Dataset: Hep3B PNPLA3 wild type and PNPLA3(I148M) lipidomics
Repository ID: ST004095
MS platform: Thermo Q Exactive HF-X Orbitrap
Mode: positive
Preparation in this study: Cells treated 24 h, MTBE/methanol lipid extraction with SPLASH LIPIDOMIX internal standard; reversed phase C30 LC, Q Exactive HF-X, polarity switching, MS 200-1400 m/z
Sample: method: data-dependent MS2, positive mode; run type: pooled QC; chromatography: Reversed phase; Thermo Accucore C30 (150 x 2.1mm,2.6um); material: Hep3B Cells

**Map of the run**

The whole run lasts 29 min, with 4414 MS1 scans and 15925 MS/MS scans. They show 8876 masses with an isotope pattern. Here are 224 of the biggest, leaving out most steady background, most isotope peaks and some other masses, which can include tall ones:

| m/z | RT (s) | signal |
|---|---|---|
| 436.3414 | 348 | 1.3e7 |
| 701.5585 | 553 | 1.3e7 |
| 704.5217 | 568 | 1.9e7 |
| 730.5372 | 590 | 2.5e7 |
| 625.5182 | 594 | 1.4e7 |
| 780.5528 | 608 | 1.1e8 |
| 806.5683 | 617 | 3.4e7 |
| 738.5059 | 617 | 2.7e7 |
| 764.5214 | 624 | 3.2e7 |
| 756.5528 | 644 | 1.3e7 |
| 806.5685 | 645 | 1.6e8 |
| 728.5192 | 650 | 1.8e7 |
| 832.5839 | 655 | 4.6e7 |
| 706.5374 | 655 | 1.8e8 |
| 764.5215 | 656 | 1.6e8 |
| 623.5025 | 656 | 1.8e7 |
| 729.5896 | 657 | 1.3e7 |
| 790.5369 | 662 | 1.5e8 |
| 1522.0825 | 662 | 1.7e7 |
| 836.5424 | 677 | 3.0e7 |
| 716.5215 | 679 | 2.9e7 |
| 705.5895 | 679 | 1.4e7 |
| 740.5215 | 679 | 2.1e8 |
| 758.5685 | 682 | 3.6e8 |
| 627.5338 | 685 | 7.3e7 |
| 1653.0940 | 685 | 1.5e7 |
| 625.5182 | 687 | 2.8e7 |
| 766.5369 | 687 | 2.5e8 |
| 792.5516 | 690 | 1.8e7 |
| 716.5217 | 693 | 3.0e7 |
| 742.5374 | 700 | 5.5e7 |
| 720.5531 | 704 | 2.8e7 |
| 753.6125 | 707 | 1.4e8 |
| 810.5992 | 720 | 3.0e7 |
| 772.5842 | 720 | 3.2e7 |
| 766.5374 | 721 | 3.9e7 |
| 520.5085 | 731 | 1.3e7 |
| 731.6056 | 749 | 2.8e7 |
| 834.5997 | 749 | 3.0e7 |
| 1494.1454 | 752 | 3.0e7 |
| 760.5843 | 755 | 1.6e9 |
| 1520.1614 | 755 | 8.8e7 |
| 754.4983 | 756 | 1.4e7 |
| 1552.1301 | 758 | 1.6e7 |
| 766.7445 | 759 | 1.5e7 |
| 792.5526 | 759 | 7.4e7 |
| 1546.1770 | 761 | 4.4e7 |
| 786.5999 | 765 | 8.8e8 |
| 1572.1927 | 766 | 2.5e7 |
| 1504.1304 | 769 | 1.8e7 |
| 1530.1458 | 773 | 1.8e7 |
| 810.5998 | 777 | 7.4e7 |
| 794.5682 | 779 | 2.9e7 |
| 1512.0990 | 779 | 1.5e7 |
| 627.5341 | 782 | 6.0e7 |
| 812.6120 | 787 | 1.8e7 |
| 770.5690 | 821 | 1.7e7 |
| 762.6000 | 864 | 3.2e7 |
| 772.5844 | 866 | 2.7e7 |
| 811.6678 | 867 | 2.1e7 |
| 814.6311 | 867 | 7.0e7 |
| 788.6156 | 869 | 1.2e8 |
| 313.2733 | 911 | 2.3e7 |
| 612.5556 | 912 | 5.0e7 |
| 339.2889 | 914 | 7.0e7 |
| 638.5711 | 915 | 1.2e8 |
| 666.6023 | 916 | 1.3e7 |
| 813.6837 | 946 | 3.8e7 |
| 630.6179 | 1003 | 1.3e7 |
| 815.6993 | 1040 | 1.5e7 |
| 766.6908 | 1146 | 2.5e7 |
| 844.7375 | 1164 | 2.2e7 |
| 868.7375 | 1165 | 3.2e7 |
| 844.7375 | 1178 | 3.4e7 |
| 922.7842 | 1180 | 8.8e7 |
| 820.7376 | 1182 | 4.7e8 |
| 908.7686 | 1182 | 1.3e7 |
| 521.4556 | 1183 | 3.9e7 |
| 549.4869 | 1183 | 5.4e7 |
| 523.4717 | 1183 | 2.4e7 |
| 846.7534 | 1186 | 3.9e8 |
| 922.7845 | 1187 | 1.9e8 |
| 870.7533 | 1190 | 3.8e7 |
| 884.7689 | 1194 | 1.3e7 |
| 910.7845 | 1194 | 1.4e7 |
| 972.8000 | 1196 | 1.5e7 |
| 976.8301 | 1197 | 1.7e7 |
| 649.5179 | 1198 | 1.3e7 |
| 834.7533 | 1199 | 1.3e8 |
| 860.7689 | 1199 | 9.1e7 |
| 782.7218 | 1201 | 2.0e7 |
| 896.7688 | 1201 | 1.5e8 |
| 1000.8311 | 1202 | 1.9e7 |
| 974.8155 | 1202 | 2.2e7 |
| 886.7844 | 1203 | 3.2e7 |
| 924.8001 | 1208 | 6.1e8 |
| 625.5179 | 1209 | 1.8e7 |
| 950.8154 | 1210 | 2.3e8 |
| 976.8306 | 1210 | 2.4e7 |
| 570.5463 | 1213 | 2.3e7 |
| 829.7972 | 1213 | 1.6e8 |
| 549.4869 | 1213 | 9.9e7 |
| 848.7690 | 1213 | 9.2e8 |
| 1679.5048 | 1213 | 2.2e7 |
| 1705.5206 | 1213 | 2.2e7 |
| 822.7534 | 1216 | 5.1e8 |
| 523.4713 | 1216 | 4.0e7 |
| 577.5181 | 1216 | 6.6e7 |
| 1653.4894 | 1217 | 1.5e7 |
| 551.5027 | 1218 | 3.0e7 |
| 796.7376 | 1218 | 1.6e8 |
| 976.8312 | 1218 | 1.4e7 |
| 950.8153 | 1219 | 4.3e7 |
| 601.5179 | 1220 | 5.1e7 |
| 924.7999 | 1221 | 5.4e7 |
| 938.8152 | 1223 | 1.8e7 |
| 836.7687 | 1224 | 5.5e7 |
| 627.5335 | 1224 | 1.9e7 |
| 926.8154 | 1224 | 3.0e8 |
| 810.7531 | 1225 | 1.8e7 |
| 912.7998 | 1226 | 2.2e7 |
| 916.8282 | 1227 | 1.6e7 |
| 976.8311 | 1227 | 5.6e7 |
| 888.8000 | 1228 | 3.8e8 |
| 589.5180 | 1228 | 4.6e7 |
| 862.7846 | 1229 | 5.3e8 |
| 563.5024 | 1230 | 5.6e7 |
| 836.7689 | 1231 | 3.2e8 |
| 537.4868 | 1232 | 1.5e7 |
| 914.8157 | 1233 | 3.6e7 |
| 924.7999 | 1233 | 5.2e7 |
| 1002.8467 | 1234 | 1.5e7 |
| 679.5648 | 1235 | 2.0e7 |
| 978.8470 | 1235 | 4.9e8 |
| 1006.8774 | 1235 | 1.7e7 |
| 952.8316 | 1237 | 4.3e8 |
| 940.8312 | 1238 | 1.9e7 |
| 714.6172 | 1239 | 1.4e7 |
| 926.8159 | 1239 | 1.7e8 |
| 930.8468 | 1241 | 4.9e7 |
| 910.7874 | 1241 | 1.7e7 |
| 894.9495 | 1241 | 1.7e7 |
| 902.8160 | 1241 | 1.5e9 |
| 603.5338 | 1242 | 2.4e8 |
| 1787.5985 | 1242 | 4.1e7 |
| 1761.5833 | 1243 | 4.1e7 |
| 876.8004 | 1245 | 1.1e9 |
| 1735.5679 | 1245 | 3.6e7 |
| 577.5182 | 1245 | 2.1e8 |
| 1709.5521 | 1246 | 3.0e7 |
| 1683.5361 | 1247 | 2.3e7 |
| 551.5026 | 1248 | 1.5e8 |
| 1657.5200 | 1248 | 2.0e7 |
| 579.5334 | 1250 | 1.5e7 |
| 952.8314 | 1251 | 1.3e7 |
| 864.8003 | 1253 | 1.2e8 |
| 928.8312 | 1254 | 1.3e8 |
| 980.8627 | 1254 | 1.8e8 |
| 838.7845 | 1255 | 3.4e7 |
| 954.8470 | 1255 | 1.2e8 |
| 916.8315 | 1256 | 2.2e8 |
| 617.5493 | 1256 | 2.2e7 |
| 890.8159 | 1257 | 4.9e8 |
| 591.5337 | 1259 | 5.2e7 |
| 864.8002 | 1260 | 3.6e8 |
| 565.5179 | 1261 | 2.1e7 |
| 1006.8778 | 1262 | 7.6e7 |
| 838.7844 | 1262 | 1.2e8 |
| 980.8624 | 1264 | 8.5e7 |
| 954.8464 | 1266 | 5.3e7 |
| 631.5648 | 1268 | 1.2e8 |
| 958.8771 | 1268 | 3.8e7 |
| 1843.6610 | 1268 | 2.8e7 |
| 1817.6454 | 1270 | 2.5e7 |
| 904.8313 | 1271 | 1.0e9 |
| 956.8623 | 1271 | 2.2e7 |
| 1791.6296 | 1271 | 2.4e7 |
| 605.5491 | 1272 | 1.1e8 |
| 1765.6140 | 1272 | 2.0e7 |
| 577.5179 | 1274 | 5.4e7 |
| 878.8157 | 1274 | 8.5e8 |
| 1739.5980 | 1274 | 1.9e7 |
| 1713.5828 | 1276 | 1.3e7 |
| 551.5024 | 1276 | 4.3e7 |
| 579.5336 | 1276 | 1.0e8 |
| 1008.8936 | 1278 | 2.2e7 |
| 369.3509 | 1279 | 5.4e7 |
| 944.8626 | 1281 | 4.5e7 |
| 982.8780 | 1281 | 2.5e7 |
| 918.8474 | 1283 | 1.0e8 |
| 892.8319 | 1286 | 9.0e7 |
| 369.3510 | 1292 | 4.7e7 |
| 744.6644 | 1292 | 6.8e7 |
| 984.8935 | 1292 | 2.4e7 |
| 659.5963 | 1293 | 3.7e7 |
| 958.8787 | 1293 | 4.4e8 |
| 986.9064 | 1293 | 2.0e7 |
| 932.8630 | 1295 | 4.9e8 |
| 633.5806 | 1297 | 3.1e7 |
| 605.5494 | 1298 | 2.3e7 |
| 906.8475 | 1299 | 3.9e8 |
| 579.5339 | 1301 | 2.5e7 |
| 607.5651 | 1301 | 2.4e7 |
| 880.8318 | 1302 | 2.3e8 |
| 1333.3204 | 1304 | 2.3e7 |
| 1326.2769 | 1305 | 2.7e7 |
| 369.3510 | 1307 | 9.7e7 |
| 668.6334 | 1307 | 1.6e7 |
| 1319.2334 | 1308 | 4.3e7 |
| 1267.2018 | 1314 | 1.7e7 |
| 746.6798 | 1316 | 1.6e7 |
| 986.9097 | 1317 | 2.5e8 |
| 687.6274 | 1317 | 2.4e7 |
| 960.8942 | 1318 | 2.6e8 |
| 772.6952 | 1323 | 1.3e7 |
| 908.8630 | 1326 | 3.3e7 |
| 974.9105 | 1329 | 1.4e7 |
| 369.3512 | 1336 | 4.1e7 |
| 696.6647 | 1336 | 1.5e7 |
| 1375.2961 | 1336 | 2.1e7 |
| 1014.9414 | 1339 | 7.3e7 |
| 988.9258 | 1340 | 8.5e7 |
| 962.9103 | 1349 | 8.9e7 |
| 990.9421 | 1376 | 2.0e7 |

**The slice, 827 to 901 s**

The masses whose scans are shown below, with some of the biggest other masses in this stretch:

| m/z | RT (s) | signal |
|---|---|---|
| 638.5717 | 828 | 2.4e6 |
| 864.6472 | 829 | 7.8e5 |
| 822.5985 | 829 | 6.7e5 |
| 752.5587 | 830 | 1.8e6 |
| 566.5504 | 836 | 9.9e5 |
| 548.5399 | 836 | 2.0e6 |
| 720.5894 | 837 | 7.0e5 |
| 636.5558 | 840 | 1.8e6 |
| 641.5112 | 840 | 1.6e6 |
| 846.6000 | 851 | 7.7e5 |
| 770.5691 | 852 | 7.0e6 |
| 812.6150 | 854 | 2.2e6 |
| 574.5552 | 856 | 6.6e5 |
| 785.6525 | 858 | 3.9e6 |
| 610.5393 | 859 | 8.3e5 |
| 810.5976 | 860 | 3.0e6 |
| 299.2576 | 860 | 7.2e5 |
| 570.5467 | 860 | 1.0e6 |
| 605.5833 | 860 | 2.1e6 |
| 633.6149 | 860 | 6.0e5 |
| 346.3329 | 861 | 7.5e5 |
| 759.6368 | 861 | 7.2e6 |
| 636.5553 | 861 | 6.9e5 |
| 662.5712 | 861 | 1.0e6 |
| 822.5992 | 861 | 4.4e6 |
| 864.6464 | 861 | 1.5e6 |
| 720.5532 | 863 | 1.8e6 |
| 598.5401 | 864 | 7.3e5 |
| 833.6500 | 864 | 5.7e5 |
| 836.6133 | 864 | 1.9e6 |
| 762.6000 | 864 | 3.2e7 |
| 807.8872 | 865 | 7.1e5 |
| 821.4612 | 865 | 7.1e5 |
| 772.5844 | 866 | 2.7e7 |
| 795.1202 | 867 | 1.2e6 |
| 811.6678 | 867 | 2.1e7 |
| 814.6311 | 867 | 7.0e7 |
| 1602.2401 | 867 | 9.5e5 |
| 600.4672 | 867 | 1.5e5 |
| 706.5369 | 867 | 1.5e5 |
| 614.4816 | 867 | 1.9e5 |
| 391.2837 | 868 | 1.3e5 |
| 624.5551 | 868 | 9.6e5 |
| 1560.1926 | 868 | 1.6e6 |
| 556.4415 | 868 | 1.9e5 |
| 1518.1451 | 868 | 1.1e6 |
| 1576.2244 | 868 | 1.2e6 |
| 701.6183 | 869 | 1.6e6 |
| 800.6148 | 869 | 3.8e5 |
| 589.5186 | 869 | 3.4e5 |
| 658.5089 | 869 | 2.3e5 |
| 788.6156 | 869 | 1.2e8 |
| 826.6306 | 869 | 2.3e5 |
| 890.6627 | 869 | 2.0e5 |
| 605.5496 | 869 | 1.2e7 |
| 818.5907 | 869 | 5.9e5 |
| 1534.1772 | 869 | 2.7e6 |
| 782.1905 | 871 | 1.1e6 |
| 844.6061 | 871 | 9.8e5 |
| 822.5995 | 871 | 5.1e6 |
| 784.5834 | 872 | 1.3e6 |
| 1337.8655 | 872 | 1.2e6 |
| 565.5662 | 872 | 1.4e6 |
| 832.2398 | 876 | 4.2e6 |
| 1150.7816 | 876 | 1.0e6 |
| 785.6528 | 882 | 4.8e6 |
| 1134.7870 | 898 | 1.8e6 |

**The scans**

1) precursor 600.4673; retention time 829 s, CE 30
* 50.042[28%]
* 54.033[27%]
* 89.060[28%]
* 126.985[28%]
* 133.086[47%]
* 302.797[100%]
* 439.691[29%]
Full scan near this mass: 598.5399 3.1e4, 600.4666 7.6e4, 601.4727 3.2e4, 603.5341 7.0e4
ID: Composition C30H66NO10+; not identified further. Much of the strong signal is not assigned to this ion.

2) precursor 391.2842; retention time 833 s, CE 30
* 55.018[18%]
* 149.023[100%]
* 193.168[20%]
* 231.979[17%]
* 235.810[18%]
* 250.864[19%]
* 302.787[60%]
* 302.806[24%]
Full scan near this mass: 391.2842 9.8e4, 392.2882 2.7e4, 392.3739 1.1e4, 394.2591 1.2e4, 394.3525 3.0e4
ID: Unassigned.

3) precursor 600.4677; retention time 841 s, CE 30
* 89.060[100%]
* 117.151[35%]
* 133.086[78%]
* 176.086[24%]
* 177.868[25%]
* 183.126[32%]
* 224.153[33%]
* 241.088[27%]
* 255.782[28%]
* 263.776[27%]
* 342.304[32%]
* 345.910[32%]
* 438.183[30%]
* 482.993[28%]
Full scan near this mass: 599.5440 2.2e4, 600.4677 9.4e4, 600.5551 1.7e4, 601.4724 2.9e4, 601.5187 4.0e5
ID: Composition C30H66NO10+; not identified further.

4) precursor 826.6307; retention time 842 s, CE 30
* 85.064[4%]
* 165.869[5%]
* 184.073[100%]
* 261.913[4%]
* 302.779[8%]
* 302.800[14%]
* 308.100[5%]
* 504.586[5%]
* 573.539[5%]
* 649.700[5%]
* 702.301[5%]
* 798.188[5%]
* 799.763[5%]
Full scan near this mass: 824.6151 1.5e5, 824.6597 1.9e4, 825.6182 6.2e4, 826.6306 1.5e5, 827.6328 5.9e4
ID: Ion formula probably C47H89NO8P+. Likely class: Glycerophospholipids.
Peak formulas, by exact mass: 573.539: C35H74O3P+ | 184.073: C5H15NO4P+

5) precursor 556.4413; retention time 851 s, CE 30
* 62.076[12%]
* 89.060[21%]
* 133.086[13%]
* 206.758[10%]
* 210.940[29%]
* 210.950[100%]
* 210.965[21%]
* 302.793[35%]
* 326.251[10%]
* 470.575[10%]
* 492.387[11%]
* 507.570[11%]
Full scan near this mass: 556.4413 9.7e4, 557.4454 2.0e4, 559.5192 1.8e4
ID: Ion formula probably C28H62NO9+. Much of the strong signal is not assigned to this ion.

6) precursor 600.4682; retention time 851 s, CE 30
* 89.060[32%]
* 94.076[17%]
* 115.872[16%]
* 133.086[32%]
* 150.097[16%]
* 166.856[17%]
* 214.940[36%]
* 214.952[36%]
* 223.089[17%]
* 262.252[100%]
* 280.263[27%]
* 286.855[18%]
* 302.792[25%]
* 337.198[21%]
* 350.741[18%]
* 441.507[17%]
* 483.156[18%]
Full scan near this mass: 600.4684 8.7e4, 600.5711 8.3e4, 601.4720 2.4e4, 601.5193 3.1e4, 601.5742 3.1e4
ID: Composition C30H66NO10+; not identified further. A better scan would help confirm this. Much of the strong signal is not assigned to this ion. The spectrum may be mixed.

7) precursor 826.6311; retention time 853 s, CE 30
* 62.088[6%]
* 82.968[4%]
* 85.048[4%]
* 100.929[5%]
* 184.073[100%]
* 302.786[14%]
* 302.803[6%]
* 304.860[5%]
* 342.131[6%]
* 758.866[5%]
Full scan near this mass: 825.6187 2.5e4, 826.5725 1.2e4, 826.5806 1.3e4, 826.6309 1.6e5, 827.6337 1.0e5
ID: Ion formula probably C47H89NO8P+. Likely class: Glycerophospholipids.
Peak formulas, by exact mass: 342.131: C12H25NO8P+ | 184.073: C5H15NO4P+

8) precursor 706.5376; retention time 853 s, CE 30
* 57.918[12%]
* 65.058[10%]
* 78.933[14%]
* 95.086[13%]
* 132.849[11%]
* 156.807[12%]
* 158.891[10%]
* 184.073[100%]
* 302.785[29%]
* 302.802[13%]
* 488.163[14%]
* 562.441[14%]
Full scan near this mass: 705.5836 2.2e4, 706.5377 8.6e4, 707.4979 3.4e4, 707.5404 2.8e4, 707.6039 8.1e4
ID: PC 30:0, C38H76NO8P, [M+H]+; phosphatidylcholine by its class-specific fragments.
Peak formulas, by exact mass: 184.073: C5H15NO4P+ | 95.086: C7H11+

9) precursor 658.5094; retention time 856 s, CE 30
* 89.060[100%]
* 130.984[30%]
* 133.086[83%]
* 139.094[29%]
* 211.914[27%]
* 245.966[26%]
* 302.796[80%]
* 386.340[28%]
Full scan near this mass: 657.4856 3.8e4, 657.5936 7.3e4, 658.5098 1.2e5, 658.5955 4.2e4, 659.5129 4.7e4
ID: Ion formula probably C33H72NO11+.
Peak formulas, by exact mass: 133.086: C6H13O3+ | 89.060: C4H9O2+

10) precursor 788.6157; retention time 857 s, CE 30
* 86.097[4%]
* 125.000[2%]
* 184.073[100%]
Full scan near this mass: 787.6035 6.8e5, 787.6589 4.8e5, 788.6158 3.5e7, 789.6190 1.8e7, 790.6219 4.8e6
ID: Likely formula C44H86NO8P ([M+H]+, ion C44H87NO8P+). Likely class: Glycerophospholipids.
Peak formulas, by exact mass: 184.073: C5H15NO4P+ | 86.097: C5H12N+

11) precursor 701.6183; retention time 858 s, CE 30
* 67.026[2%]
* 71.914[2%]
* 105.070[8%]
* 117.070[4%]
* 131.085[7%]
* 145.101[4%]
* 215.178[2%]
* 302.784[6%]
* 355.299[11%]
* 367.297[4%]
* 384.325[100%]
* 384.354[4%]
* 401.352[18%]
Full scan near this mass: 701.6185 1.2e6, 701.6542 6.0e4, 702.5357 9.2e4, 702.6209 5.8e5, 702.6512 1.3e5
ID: Ion formula probably C44H81N2O4+. Likely class: Fatty Acyls.
Peak formulas, by exact mass: 145.101: C11H13+ | 131.085: C10H11+ | 117.070: C9H9+ | 105.070: C8H9+
Possible structures for C44H80N2O4 [M+H]+ (probability): CCCCCCC(O)CCCCCCCCCCC(=O)NCc1cccc(CNC(=O)CCCCCCCCCCC(O)CCCCCC)c1: 0.50 | other: 0.50

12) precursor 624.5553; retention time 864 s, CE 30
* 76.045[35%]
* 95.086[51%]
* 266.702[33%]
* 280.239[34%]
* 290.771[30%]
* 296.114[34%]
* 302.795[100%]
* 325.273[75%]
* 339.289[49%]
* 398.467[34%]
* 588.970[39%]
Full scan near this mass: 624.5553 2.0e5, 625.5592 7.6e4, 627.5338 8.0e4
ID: Ion formula probably C38H74NO5+. Much of the strong signal is not assigned to this ion.

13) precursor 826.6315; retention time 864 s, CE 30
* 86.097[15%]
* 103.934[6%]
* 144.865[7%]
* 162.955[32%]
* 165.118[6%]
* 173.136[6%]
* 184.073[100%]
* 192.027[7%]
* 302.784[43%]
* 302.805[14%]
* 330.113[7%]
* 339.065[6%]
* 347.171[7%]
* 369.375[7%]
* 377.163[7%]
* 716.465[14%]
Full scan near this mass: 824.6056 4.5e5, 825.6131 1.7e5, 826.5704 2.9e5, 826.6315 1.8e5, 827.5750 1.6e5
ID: Ion formula probably C47H89NO8P+. The spectrum may be mixed.
Peak formulas, by exact mass: 192.027: C2H11NO7P+ | 184.073: C5H15NO4P+ | 86.097: C5H12N+

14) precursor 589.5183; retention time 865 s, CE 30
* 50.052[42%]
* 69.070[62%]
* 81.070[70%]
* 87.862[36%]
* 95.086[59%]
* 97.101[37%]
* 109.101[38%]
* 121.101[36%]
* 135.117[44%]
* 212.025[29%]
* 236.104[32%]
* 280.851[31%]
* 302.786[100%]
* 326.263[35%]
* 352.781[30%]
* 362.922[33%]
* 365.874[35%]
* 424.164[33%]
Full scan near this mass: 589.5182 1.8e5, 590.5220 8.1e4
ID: Ion formula probably C38H69O4+.

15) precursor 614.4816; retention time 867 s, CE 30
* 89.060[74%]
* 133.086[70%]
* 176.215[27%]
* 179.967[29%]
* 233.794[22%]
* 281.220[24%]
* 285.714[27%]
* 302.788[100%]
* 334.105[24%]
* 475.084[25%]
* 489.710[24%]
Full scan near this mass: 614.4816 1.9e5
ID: Unknown.

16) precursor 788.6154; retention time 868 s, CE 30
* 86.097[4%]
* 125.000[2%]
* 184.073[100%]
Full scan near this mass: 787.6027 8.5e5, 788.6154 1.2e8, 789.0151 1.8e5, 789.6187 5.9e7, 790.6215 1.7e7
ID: Likely formula C44H86NO8P ([M+H]+, ion C44H87NO8P+). Likely class: Glycerophospholipids.
Peak formulas, by exact mass: 184.073: C5H15NO4P+

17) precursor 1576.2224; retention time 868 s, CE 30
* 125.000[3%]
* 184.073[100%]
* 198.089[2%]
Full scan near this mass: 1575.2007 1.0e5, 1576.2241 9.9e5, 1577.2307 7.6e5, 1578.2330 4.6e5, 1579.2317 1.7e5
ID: Comes out with scan 10, and together they fit one molecule, C44H86NO8P, as [M+H]+ there and [2M+H]+ here. Likely the lipid PC 36:1 (C44H86NO8P, [2M+H]+). This ion alone may not settle the call.
Peak formulas, by exact mass: 184.073: C5H15NO4P+

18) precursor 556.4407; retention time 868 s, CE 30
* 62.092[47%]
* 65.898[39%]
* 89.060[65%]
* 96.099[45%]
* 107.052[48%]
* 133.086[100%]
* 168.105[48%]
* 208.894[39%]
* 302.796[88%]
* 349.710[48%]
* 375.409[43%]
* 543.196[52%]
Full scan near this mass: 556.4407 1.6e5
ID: [M+NH4]+ of C28H58O9; a weak lead is Octaethylene glycol monododecyl ether, CCCCCCCCCCCCOCCOCCOCCOCCOCCOCCOCCOCCO or something close to it. Much of the strong signal is not assigned to this ion.

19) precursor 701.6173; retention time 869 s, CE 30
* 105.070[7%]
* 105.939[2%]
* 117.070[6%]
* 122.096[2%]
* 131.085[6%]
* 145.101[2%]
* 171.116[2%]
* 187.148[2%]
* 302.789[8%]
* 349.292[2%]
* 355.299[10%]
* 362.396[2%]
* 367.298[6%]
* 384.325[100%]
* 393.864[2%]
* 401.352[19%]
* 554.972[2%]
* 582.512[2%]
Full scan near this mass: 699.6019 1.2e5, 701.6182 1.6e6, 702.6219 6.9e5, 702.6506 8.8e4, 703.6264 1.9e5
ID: Ion formula probably C44H81N2O4+. Likely class: Fatty Acyls.
Peak formulas, by exact mass: 131.085: C10H11+ | 117.070: C9H9+ | 105.070: C8H9+
Possible structures for C44H80N2O4 [M+H]+ (probability): CCCCCCC(O)CCCCCCCCCCC(=O)NCc1cccc(CNC(=O)CCCCCCCCCCC(O)CCCCCC)c1: 0.50 | other: 0.50

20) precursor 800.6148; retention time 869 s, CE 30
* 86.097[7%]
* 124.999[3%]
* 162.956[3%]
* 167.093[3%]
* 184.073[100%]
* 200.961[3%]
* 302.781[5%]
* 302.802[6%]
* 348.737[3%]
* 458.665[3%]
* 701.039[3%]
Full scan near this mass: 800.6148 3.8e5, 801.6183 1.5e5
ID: Composition C45H87NO8P+; not identified further. Likely class: Glycerophospholipids. A better scan would help confirm this.
Peak formulas, by exact mass: 184.073: C5H15NO4P+ | 86.097: C5H12N+

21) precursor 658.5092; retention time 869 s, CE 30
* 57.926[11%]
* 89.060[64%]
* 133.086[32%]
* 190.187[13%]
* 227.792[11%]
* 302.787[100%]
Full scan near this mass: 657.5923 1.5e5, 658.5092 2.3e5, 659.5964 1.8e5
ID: Ion formula probably C33H72NO11+. Much of the strong signal is not assigned to this ion.

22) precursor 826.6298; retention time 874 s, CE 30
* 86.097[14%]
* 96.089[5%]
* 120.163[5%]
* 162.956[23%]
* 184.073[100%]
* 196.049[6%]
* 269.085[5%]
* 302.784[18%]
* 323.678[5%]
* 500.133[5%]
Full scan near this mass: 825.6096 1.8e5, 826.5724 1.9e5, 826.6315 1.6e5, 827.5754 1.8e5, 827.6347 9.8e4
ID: Ion formula probably C47H89NO8P+. The spectrum may be mixed.
Peak formulas, by exact mass: 184.073: C5H15NO4P+ | 86.097: C5H12N+

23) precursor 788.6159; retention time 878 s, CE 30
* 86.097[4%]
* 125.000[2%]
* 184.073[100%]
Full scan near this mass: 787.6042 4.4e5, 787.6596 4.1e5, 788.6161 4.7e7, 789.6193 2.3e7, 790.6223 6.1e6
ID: Appears at about the same time as scan 17, and together they fit one molecule, C44H86NO8P, as [2M+H]+ there and [M+H]+ here. So this ion is probably C44H87NO8P+.
Peak formulas, by exact mass: 184.073: C5H15NO4P+ | 86.097: C5H12N+

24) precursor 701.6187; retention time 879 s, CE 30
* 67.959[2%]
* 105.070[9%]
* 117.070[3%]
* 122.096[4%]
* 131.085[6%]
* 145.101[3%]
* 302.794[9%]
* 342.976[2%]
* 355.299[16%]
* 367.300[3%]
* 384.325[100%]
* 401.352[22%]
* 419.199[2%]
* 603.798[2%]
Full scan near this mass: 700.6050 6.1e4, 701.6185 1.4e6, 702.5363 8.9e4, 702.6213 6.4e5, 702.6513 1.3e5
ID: Ion formula probably C44H81N2O4+. Likely class: Fatty Acyls.
Peak formulas, by exact mass: 131.085: C10H11+ | 105.070: C8H9+
Possible structures for C44H80N2O4 [M+H]+ (probability): CCCCCCC(O)CCCCCCCCCCC(=O)NCc1cccc(CNC(=O)CCCCCCCCCCC(O)CCCCCC)c1: 0.50 | other: 0.50

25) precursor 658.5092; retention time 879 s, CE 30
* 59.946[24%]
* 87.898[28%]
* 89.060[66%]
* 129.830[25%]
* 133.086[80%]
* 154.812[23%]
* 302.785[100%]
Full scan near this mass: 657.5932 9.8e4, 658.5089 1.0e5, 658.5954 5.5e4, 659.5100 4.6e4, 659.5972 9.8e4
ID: Ion formula probably C33H72NO11+. Much of the strong signal is not assigned to this ion.

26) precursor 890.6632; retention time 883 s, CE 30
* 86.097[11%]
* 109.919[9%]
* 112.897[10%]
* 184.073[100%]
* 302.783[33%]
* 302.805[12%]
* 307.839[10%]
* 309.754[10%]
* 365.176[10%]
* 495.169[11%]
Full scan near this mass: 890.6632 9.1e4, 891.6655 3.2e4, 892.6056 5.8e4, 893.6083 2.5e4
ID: phosphatidylcholine; PC 44:6; C52H92NO8P; [M+H]+.
Peak formulas, by exact mass: 365.176: C23H25O4+ | 184.073: C5H15NO4P+ | 86.097: C5H12N+

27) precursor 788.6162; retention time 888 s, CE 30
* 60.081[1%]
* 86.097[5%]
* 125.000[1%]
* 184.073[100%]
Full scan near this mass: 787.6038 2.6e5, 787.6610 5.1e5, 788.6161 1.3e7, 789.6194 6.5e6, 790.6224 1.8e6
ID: This mass peaks at the same time as that of scan 17, and together they fit one molecule, C44H86NO8P, as [2M+H]+ there and [M+H]+ here. The ion is then C44H87NO8P+.
Peak formulas, by exact mass: 184.073: C5H15NO4P+ | 86.097: C5H12N+

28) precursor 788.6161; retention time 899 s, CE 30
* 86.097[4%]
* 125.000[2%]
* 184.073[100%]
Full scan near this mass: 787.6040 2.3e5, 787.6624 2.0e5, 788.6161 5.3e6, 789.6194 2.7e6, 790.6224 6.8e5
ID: This mass peaks at the same time as that of scan 17, and the two masses fit one molecule, C44H86NO8P, as [2M+H]+ there and [M+H]+ here. So this ion is probably C44H87NO8P+.
Peak formulas, by exact mass: 184.073: C5H15NO4P+

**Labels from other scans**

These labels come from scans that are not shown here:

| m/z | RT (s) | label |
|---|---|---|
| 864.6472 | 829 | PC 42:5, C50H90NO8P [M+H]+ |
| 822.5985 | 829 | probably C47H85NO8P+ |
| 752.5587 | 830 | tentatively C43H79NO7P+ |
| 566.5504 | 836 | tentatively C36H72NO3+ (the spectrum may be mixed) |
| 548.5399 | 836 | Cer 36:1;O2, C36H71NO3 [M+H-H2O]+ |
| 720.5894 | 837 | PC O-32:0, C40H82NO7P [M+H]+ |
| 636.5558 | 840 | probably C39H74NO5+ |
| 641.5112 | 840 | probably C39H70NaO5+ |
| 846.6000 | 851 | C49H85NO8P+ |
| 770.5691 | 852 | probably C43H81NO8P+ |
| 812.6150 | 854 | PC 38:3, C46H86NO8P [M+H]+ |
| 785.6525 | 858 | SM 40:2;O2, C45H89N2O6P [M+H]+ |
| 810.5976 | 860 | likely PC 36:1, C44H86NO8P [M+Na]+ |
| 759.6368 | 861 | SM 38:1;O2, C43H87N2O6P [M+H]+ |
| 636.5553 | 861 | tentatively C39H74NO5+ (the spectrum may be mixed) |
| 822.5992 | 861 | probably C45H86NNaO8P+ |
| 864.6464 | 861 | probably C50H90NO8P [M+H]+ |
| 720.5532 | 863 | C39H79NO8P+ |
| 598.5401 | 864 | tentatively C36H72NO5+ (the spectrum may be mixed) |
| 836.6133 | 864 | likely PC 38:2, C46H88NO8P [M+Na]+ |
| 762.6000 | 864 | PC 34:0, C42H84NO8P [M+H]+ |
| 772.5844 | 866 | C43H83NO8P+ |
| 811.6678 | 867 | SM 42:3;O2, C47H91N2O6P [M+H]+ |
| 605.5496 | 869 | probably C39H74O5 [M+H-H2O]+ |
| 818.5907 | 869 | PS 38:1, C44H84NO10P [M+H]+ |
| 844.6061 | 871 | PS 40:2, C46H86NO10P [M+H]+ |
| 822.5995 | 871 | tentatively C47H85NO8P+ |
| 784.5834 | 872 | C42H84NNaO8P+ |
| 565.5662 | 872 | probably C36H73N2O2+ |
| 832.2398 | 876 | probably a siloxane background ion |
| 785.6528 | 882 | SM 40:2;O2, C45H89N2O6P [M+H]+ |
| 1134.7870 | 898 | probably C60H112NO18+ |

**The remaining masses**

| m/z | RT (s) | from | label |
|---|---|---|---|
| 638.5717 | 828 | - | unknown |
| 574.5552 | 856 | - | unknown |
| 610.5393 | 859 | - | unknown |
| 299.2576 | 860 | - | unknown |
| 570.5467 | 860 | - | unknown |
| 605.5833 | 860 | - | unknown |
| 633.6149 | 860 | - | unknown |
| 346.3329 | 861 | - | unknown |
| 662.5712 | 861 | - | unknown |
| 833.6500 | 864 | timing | probably [M+Na]+ of the molecule that gives 811.6678 (SM 42:3;O2) |
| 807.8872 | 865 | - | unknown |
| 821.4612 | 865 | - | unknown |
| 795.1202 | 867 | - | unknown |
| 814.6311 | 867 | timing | probably [M+H]+ of the molecule that gives 836.6133 (likely PC 38:2) |
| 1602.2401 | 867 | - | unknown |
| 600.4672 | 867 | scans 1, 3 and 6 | probably C30H66NO10+ (the spectrum may be mixed) |
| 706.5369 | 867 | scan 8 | PC 30:0, C38H76NO8P [M+H]+ |
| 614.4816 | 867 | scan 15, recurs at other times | unknown (perhaps background, or a peak's tail) |
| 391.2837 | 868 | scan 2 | unknown |
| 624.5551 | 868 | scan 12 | tentatively C38H74NO5+ (the spectrum may be mixed) |
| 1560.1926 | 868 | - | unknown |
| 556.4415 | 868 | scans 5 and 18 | tentatively Octaethylene glycol monododecyl ether or an isomer, C28H58O9 [M+NH4]+ (the spectrum may be mixed), usually a lab contaminant |
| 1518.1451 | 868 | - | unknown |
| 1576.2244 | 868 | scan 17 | likely PC 36:1, C44H86NO8P [2M+H]+ |
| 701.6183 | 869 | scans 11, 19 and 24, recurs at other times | tentatively C44H81N2O4+ (perhaps background, or a peak's tail) |
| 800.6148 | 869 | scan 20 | probably C45H87NO8P+ |
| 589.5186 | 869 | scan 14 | tentatively C38H69O4+ |
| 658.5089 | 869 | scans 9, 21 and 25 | tentatively C33H72NO11+ |
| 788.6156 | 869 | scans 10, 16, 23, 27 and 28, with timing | probably [M+H]+ of the molecule that gives 1576.2244 (likely PC 36:1) |
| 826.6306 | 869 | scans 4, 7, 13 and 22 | tentatively C47H89NO8P+ |
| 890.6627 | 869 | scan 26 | PC 44:6, C52H92NO8P [M+H]+ |
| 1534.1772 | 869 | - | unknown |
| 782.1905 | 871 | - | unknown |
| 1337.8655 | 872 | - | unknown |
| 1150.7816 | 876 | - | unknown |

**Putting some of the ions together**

- At 864 s, 2 masses probably come from one molecule, likely PC 38:2 (C46H88NO8P): 836.6133 [M+Na]+ and 814.6311 [M+H]+.
- At 867 s, 2 masses probably come from one molecule, SM 42:3;O2 (C47H91N2O6P): 811.6678 [M+H]+ and 833.6500 [M+Na]+.
- At 868 s, 2 masses probably come from one molecule, likely PC 36:1 (C44H86NO8P): 1576.2244 [2M+H]+ and 788.6156 [M+H]+.